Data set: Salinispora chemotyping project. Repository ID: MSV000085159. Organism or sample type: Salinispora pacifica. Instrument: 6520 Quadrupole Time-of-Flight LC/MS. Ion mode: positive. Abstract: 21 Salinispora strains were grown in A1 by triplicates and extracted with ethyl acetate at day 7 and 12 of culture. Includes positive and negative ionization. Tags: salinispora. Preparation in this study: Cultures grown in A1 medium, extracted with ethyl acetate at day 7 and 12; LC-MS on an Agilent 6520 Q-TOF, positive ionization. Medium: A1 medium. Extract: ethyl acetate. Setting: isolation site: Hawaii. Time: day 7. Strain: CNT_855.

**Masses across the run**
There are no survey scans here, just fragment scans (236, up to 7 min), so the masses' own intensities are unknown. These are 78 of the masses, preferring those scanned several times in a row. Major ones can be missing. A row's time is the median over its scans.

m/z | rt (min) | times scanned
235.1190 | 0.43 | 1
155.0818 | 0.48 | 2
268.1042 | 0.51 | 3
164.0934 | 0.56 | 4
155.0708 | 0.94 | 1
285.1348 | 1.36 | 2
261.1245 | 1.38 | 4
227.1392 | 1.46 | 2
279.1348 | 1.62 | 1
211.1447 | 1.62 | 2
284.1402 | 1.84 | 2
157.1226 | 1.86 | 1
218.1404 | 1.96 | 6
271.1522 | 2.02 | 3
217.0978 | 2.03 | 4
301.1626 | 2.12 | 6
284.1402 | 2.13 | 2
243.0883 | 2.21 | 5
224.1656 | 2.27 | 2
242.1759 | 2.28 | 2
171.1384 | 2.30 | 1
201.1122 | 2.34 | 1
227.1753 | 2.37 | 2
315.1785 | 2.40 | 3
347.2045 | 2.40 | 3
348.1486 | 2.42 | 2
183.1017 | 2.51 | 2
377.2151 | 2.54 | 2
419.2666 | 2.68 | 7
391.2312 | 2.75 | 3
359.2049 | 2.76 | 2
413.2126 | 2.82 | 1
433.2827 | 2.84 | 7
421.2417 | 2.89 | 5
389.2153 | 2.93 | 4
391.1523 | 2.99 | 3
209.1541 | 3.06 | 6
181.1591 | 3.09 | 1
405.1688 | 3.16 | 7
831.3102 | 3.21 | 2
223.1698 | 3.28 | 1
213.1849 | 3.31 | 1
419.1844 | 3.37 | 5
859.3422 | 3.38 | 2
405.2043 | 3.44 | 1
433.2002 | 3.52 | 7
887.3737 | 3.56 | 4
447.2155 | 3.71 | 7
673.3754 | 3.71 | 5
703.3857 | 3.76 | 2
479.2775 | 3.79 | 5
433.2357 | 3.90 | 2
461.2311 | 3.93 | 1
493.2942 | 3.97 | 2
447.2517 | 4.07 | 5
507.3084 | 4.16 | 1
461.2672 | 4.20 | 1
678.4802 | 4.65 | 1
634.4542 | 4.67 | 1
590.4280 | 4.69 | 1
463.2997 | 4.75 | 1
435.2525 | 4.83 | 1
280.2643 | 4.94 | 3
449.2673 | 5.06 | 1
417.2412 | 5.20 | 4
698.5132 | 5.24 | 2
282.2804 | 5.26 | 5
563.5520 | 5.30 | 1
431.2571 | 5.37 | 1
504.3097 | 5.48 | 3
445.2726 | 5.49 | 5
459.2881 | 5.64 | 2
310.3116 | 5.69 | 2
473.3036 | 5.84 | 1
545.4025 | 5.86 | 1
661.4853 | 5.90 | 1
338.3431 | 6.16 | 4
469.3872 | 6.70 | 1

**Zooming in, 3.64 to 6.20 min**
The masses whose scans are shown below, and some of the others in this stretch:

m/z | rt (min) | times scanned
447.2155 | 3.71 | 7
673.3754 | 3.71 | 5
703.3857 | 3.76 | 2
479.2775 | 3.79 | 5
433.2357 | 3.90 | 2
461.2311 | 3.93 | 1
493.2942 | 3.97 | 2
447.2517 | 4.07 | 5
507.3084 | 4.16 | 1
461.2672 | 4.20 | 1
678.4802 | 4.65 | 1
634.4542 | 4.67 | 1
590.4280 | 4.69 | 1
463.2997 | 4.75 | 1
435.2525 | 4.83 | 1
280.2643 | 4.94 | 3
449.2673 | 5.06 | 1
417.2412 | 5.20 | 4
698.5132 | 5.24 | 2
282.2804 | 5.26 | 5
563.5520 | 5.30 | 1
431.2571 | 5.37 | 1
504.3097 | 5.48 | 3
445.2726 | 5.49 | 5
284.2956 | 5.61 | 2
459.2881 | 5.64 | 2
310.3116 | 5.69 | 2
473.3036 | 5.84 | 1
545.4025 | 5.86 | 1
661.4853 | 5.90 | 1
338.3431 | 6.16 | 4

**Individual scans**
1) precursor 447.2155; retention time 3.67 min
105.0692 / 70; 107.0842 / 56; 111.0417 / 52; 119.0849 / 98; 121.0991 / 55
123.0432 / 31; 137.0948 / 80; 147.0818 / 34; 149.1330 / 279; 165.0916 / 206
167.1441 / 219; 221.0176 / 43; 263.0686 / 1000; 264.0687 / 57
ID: Low-mass fragments fit 149.1330 C11H17+, 119.0849 C9H11+, 105.0692 C8H9+.

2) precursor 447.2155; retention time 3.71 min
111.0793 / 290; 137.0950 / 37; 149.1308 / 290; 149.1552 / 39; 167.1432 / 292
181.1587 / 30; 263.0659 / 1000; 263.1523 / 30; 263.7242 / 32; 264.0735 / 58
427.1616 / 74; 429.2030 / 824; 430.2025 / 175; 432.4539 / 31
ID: Losses from the precursor: H2O to 429.2030. Candidate ion formulas, none certain: C26H32NaO5+, score 0.49.

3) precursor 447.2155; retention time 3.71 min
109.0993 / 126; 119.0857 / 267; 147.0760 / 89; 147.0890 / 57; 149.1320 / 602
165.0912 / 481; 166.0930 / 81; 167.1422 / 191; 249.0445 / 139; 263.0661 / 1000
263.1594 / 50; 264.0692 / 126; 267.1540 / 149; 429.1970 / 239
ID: Low-mass fragments fit 149.1320 C11H17+, 119.0857 C9H11+.

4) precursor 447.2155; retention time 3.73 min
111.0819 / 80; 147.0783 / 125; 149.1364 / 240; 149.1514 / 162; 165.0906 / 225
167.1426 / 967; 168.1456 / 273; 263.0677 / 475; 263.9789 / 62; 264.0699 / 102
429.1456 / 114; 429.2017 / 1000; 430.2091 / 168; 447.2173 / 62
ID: Losses from the precursor: H2O to 429.2017.

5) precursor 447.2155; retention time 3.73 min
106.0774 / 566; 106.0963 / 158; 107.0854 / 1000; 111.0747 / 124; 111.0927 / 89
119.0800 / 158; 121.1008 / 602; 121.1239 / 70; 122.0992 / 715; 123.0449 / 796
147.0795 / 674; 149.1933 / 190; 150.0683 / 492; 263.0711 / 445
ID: Low-mass fragments fit 123.0449 C7H7O2+, 121.1008 C9H13+, 107.0854 C8H11+, 106.0963 C3H12N3O+.

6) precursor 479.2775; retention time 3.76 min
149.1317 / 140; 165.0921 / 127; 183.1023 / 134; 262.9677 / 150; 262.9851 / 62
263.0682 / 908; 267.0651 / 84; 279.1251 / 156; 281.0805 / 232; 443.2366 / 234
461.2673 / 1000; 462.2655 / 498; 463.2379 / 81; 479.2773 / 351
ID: Losses from the precursor: H2O to 461.2673. Low-mass fragments fit 149.1317 C11H17+.

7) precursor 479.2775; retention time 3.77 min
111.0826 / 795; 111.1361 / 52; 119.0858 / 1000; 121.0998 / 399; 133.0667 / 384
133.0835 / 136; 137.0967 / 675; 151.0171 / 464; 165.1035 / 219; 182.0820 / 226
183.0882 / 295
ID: Low-mass fragments fit 137.0967 C9H13O+, 119.0858 C9H11+.

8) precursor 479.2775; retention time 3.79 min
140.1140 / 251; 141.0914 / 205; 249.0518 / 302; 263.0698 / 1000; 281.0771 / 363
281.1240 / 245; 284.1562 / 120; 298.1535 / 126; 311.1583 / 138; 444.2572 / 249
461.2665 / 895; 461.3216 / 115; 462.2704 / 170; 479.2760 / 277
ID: Losses from the precursor: H2O to 461.2665. Candidate ion formulas, none certain: C25H39N2O7+, score 0.63. The first would be C25H38N2O7 as [M+H]+. Assuming C25H39N2O7+: fragment formulas: 461.2665 C25H37N2O6+, 311.1583 C15H23N2O5+, 281.0771 C12H13N2O6+, 263.0698 C17H11O3+, 249.0518 C11H9N2O5+, 141.0914 C8H13O2+.

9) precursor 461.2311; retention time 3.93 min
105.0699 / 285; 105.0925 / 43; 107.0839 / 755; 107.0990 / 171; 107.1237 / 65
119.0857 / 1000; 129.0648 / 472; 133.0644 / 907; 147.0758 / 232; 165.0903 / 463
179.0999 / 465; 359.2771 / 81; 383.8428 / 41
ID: Low-mass fragments fit 147.0758 C5H11N2O3+, 119.0857 C9H11+, 105.0699 C8H9+.

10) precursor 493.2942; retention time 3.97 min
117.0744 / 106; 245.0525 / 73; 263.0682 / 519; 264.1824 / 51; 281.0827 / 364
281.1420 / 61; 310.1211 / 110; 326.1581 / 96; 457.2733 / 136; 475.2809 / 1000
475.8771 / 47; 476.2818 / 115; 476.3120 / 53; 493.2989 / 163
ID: Losses from the precursor: H2O to 475.2809, 2 H2O to 457.2733.

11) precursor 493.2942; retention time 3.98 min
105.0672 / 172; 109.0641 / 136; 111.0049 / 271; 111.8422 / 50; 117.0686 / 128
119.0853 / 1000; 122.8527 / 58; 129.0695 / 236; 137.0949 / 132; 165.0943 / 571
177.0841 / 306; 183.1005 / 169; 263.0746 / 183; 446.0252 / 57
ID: Low-mass fragments fit 129.0695 C10H9+, 119.0853 C9H11+.

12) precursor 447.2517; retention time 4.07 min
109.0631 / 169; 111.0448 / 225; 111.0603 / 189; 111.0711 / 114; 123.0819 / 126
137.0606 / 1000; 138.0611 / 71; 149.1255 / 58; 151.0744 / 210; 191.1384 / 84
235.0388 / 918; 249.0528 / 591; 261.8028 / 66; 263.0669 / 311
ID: Low-mass fragments fit 137.0606 C8H9O2+, 111.0448 C6H7O2+.

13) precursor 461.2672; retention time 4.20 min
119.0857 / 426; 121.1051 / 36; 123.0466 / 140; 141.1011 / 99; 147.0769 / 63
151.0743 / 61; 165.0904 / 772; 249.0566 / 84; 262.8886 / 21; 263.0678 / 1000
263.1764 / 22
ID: Low-mass fragments fit 119.0857 C9H11+. Candidate ion formulas, none certain: C22H41N2O6S+, score 0.08.

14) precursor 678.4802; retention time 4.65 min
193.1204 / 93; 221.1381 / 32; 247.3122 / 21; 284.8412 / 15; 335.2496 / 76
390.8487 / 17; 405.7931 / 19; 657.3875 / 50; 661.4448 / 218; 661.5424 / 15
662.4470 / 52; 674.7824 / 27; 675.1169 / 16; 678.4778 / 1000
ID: Ion formula probably C35H68NO11+. A better scan would help confirm this.

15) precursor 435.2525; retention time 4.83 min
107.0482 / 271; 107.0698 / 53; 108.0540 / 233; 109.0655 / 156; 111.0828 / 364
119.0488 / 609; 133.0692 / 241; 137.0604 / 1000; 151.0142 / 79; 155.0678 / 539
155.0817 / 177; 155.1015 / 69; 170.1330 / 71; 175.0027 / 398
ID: Low-mass fragments fit 109.0655 C7H9O+, 107.0698 C4H11O3+.

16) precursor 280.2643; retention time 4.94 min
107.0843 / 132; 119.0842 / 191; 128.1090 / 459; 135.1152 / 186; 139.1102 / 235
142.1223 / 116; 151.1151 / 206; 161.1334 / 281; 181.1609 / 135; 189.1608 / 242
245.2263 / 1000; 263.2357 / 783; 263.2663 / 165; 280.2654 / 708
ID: Losses from the precursor: NH3 to 263.2357, H2O + NH3 to 245.2263.

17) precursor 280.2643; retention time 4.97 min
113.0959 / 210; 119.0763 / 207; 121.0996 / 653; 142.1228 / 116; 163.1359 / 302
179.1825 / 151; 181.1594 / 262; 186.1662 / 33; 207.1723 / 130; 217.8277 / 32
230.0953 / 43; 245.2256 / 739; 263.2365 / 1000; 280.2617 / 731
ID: Probably FA 18:2 amide, C18H33NO, as [M+H]+.
Peak assignments: m/z 280.2617 C18H34NO+ precursor | m/z 263.2365 C18H31O+ loss of NH3 | m/z 245.2256 C18H29+ loss of H2O + NH3 | m/z 181.1594 C12H21O+ loss of C6H13N | m/z 163.1359 C11H17N+• | m/z 142.1228 C8H16NO+ | m/z 113.0959 C7H13O+

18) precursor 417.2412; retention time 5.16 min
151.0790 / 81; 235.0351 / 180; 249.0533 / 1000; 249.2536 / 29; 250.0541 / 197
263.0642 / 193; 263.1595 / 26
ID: [M+H]+ of C21H37O6P; a weak lead is Salinipostin K, CCCCCCCCCCCCCOP1(=O)OCC2COC(=O)C2=C(CC)O1 or something close to it. A better scan would help confirm this.
Peak assignments: m/z 249.0533 C9H14O6P+ | m/z 235.0351 C8H12O6P+

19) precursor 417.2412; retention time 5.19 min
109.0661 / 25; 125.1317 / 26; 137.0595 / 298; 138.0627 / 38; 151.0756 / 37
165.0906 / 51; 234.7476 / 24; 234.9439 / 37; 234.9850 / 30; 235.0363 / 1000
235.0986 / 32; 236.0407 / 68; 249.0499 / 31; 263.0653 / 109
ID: [M+H]+ of C21H37O6P; a weak lead is Salinipostin K, CCCCCCCCCCCCCOP1(=O)OCC2COC(=O)C2=C(CC)O1 or something close to it.
Peak assignments: m/z 235.0363 C8H12O6P+ | m/z 165.0906 C10H13O2+ | m/z 137.0595 C8H9O2+

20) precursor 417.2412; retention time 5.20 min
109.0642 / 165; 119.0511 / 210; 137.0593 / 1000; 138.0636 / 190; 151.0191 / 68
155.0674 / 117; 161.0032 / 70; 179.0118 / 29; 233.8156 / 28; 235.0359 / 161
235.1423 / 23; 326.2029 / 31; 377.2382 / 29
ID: Ion formula probably C21H38O6P+.
Peak assignments: m/z 235.0359 C8H12O6P+ | m/z 137.0593 C8H9O2+ | m/z 109.0642 C7H9O+
Possible structures for C21H37O6P [M+H]+ (probability): Salinipostin K, CCCCCCCCCCCCCOP1(=O)OCC2COC(=O)C2=C(CC)O1, p=0.44 | something else, p=0.56

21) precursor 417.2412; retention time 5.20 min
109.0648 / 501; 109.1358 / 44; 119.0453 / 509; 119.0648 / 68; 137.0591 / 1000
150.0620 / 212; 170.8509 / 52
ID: Ion formula probably C23H33N2O5+.
Peak assignments: m/z 137.0591 C8H9O2+ | m/z 119.0453 C3H7N2O3+ | m/z 109.0648 C7H9O+
Possible structures for C23H32N2O5 [M+H]+ (probability): CCOc1ccc(C(C)NC(C)C(=O)c2[nH]c(C)c(C(=O)OC)c2C)cc1OCC, p=0.24 | CCOc1cc(CN2CCN(Cc3cc(OC)c(O)c(OC)c3)CC2)ccc1OC, p=0.04 | something else, p=0.72

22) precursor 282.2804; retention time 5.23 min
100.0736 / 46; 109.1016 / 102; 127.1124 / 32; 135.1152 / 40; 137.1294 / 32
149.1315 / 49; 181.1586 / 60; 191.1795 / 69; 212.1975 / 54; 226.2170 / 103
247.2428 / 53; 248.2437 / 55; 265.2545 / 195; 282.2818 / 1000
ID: Losses from the precursor: H2O + NH3 to 247.2428, C4H8 to 226.2170. Low-mass fragments fit 127.1124 C8H15O+, 109.1016 C8H13+.

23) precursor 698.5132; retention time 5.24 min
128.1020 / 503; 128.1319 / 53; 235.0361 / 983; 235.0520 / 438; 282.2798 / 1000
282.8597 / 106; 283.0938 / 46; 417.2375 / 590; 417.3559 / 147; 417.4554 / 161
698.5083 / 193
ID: Candidate ion formulas, none certain: C39H73NO7P+, score 0.54. The first would be C39H72NO7P as [M+H]+. Assuming C39H73NO7P+: peaks explained: 417.2375 C21H38O6P+, 282.2798 C18H36NO+, 235.0520 C12H12O3P+, 235.0361 C8H12O6P+.

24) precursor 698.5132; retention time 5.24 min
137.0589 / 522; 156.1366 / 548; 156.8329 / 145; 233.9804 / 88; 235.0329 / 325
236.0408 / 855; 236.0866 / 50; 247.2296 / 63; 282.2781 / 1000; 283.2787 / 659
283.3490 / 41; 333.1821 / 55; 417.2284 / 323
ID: Ion formula probably C39H73NO7P+.

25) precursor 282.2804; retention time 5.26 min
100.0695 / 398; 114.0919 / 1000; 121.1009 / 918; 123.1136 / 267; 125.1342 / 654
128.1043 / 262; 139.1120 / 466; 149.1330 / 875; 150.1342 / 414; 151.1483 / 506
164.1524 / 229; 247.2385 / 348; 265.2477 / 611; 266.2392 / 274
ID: Probably FA 18:1 amide, C18H35NO, as [M+H]+.
Peak assignments: m/z 151.1483 C11H19+ | m/z 149.1330 C11H17+ | m/z 139.1120 C9H15O+ | m/z 121.1009 C9H13+ | m/z 114.0919 C6H12NO+

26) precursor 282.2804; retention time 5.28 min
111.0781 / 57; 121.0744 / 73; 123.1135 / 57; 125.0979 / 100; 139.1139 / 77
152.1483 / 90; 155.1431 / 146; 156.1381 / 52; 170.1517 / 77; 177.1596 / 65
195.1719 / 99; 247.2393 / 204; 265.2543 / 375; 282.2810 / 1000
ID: Ion formula probably C18H36NO+. A better scan would help confirm this.

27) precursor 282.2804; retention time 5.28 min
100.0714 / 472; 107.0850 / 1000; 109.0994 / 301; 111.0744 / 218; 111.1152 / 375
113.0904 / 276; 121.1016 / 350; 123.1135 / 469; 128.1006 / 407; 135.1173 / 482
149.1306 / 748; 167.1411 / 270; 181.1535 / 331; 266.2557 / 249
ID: Composition C18H36NO+; not identified further. A better scan would help confirm this. Some main peaks are unassigned, so the spectrum may be mixed.

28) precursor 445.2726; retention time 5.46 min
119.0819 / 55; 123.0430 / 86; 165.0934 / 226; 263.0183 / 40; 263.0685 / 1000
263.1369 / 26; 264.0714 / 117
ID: Ion formula probably C23H42O6P+.
Peak assignments: m/z 263.0685 C10H16O6P+ | m/z 123.0430 C7H7O2+
Possible structures for C23H41O6P [M+H]+ (probability): Salinipostin C, CCCCCCCCCCCCCOP1(=O)OCC2COC(=O)C2=C(CCCC)O1, p=0.16 | Salinipostin E, CCCCCCCCCCCCCOP1(=O)OCC2COC(=O)C2=C(CC(C)C)O1, p=0.15 | something else, p=0.69

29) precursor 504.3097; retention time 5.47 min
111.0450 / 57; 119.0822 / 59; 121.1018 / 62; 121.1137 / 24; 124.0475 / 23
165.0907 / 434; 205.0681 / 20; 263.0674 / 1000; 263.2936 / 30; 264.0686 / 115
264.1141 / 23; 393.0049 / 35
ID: Low-mass fragments fit 121.1018 C9H13+, 111.0450 C6H7O2+.

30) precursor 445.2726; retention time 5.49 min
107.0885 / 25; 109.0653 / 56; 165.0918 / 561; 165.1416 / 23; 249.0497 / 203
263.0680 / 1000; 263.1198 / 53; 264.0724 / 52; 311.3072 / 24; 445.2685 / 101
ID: [M+H]+ of C23H41O6P; a weak lead is Salinipostin E, CCCCCCCCCCCCCOP1(=O)OCC2COC(=O)C2=C(CC(C)C)O1 or something close to it. A better scan would help confirm this.
Peak assignments: m/z 445.2685 C23H42O6P+ precursor | m/z 263.0680 C10H16O6P+ | m/z 165.0918 C10H13O2+ | m/z 109.0653 C7H9O+
Possible structures for C23H41O6P [M+H]+ (probability): Salinipostin C, CCCCCCCCCCCCCOP1(=O)OCC2COC(=O)C2=C(CCCC)O1, p=0.17 | Salinipostin E, CCCCCCCCCCCCCOP1(=O)OCC2COC(=O)C2=C(CC(C)C)O1, p=0.17 | something else, p=0.66

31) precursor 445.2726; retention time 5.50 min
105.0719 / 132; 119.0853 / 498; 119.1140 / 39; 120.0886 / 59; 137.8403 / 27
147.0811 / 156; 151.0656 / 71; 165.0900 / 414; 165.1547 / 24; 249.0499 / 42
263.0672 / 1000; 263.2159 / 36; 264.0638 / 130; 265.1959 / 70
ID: [M+H]+ of C23H41O6P; a weak lead is Salinipostin E, CCCCCCCCCCCCCOP1(=O)OCC2COC(=O)C2=C(CC(C)C)O1 or something close to it.
Peak assignments: m/z 265.1959 C20H25+ | m/z 263.0672 C10H16O6P+ | m/z 249.0499 C9H14O6P+ | m/z 165.0900 C10H13O2+ | m/z 147.0811 C10H11O+ | m/z 119.0853 C9H11+
Possible structures for C23H41O6P [M+H]+ (probability): Salinipostin C, CCCCCCCCCCCCCOP1(=O)OCC2COC(=O)C2=C(CCCC)O1, p=0.24 | Salinipostin E, CCCCCCCCCCCCCOP1(=O)OCC2COC(=O)C2=C(CC(C)C)O1, p=0.24 | something else, p=0.52

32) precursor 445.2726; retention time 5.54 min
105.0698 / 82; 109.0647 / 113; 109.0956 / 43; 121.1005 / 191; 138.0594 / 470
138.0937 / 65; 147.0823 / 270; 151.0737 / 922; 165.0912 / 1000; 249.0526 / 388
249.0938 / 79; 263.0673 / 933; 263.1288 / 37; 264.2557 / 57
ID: C23H42O6P+; most likely C23H41O6P as [M+H]+. No structure assigned.
Peak assignments: m/z 263.0673 C10H16O6P+ | m/z 249.0526 C9H14O6P+ | m/z 165.0912 C10H13O2+ | m/z 121.1005 C9H13+ | m/z 109.0647 C7H9O+ | m/z 105.0698 C8H9+
Possible structures for C23H41O6P [M+H]+ (probability): Salinipostin E, CCCCCCCCCCCCCOP1(=O)OCC2COC(=O)C2=C(CC(C)C)O1, p=0.34 | Salinipostin C, CCCCCCCCCCCCCOP1(=O)OCC2COC(=O)C2=C(CCCC)O1, p=0.20 | Salinipostin G, CCCCCCCCCCCCCCOP1(=O)OCC2COC(=O)C2=C(CCC)O1, p=0.12 | something else, p=0.34

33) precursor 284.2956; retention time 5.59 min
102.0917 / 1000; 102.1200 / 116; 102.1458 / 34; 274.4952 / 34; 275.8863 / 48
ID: C18H38NO+; most likely C18H37NO as [M+H]+. No structure assigned.
Peak assignments: m/z 102.0917 C5H12NO+

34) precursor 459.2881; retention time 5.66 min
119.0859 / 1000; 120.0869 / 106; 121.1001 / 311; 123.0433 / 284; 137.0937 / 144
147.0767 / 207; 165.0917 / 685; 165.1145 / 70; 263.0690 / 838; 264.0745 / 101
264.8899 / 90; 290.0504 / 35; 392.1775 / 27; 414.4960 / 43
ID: Ion formula probably C24H44O6P+. A better scan would help confirm this.
Peak assignments: m/z 263.0690 C10H16O6P+ | m/z 165.0917 C10H13O2+ | m/z 123.0433 C7H7O2+ | m/z 121.1001 C9H13+ | m/z 119.0859 C9H11+
Possible structures for C24H43O6P [M+H]+ (probability): Salinipostin D, CCCCCCCCCCCCCCOP1(=O)OCC2COC(=O)C2=C(CC(C)C)O1, p=0.19 | Salinipostin B, CCCCCCCCCCCCCCOP1(=O)OCC2COC(=O)C2=C(CCCC)O1, p=0.16 | something else, p=0.65

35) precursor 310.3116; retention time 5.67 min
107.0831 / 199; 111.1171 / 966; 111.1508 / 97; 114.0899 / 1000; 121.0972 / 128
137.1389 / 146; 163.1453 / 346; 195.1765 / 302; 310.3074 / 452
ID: Ion formula probably C20H40NO+.
Peak assignments: m/z 310.3074 C20H40NO+ precursor | m/z 114.0899 C6H12NO+ | m/z 111.1171 C8H15+

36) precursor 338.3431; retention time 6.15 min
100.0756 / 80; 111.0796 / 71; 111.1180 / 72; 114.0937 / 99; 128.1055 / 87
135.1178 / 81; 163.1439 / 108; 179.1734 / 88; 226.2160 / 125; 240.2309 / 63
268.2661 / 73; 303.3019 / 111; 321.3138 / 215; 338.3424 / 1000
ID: Probably FA 22:1 amide, C22H43NO, as [M+H]+.
Peak assignments: m/z 338.3424 C22H44NO+ precursor | m/z 321.3138 C22H41O+ loss of NH3 | m/z 303.3019 C22H39+ loss of H2O + NH3 | m/z 240.2309 C15H30NO+ loss of C7H14 | m/z 226.2160 C14H28NO+ | m/z 135.1178 C10H15+ | m/z 111.0796 C7H11O+ | m/z 100.0756 C5H10NO+

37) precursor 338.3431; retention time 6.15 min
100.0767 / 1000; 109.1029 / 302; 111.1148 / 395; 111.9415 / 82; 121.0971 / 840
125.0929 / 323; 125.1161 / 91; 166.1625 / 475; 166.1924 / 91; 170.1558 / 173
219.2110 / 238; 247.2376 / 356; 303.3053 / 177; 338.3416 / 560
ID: Ion formula probably C22H44NO+. Some main peaks are unassigned, so the spectrum may be mixed.

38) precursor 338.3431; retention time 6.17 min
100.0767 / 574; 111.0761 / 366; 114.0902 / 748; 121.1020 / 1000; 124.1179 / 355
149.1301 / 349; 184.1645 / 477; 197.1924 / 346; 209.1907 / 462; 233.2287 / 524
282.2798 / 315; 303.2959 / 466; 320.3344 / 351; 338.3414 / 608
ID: C22H44NO+; most likely C22H43NO as [M+H]+. No structure assigned.

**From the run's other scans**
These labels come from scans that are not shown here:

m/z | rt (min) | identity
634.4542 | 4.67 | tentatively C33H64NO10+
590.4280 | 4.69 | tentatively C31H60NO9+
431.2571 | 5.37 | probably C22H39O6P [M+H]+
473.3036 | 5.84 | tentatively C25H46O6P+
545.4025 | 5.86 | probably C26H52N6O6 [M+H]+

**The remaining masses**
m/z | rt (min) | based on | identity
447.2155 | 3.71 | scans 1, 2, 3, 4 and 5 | not assigned
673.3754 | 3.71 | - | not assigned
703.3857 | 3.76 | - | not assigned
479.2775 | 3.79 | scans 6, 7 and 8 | not assigned
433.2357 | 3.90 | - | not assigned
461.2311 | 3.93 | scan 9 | not assigned
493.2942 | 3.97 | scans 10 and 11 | not assigned
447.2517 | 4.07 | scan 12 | not assigned
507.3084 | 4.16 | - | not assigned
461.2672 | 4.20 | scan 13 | not assigned
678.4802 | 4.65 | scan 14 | tentatively C35H68NO11+
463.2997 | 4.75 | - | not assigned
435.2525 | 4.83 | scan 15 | not assigned
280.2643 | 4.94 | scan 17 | likely FA 18:2 amide, C18H33NO [M+H]+
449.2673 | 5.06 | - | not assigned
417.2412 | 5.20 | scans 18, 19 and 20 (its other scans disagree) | tentatively Salinipostin K or an isomer, C21H37O6P [M+H]+
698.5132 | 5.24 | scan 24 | tentatively C39H73NO7P+
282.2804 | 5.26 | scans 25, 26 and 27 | likely FA 18:1 amide, C18H35NO [M+H]+, usually a lab contaminant
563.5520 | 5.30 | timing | probably [2M+H]+ of the molecule that gives 282.2804 (likely FA 18:1 amide), usually a lab contaminant
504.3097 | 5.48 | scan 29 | not assigned
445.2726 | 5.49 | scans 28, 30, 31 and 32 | tentatively Salinipostin E or an isomer, C23H41O6P [M+H]+
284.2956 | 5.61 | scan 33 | probably C18H37NO [M+H]+
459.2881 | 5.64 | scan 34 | tentatively C24H44O6P+
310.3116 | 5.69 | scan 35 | tentatively C20H40NO+
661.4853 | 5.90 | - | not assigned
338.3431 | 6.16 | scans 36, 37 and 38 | likely FA 22:1 amide, C22H43NO [M+H]+, usually a lab contaminant

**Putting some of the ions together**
- At 5.26 min, 2 masses probably come from one molecule, likely FA 18:1 amide (C18H35NO), usually a lab contaminant: 282.2804 [M+H]+ and 563.5520 [2M+H]+.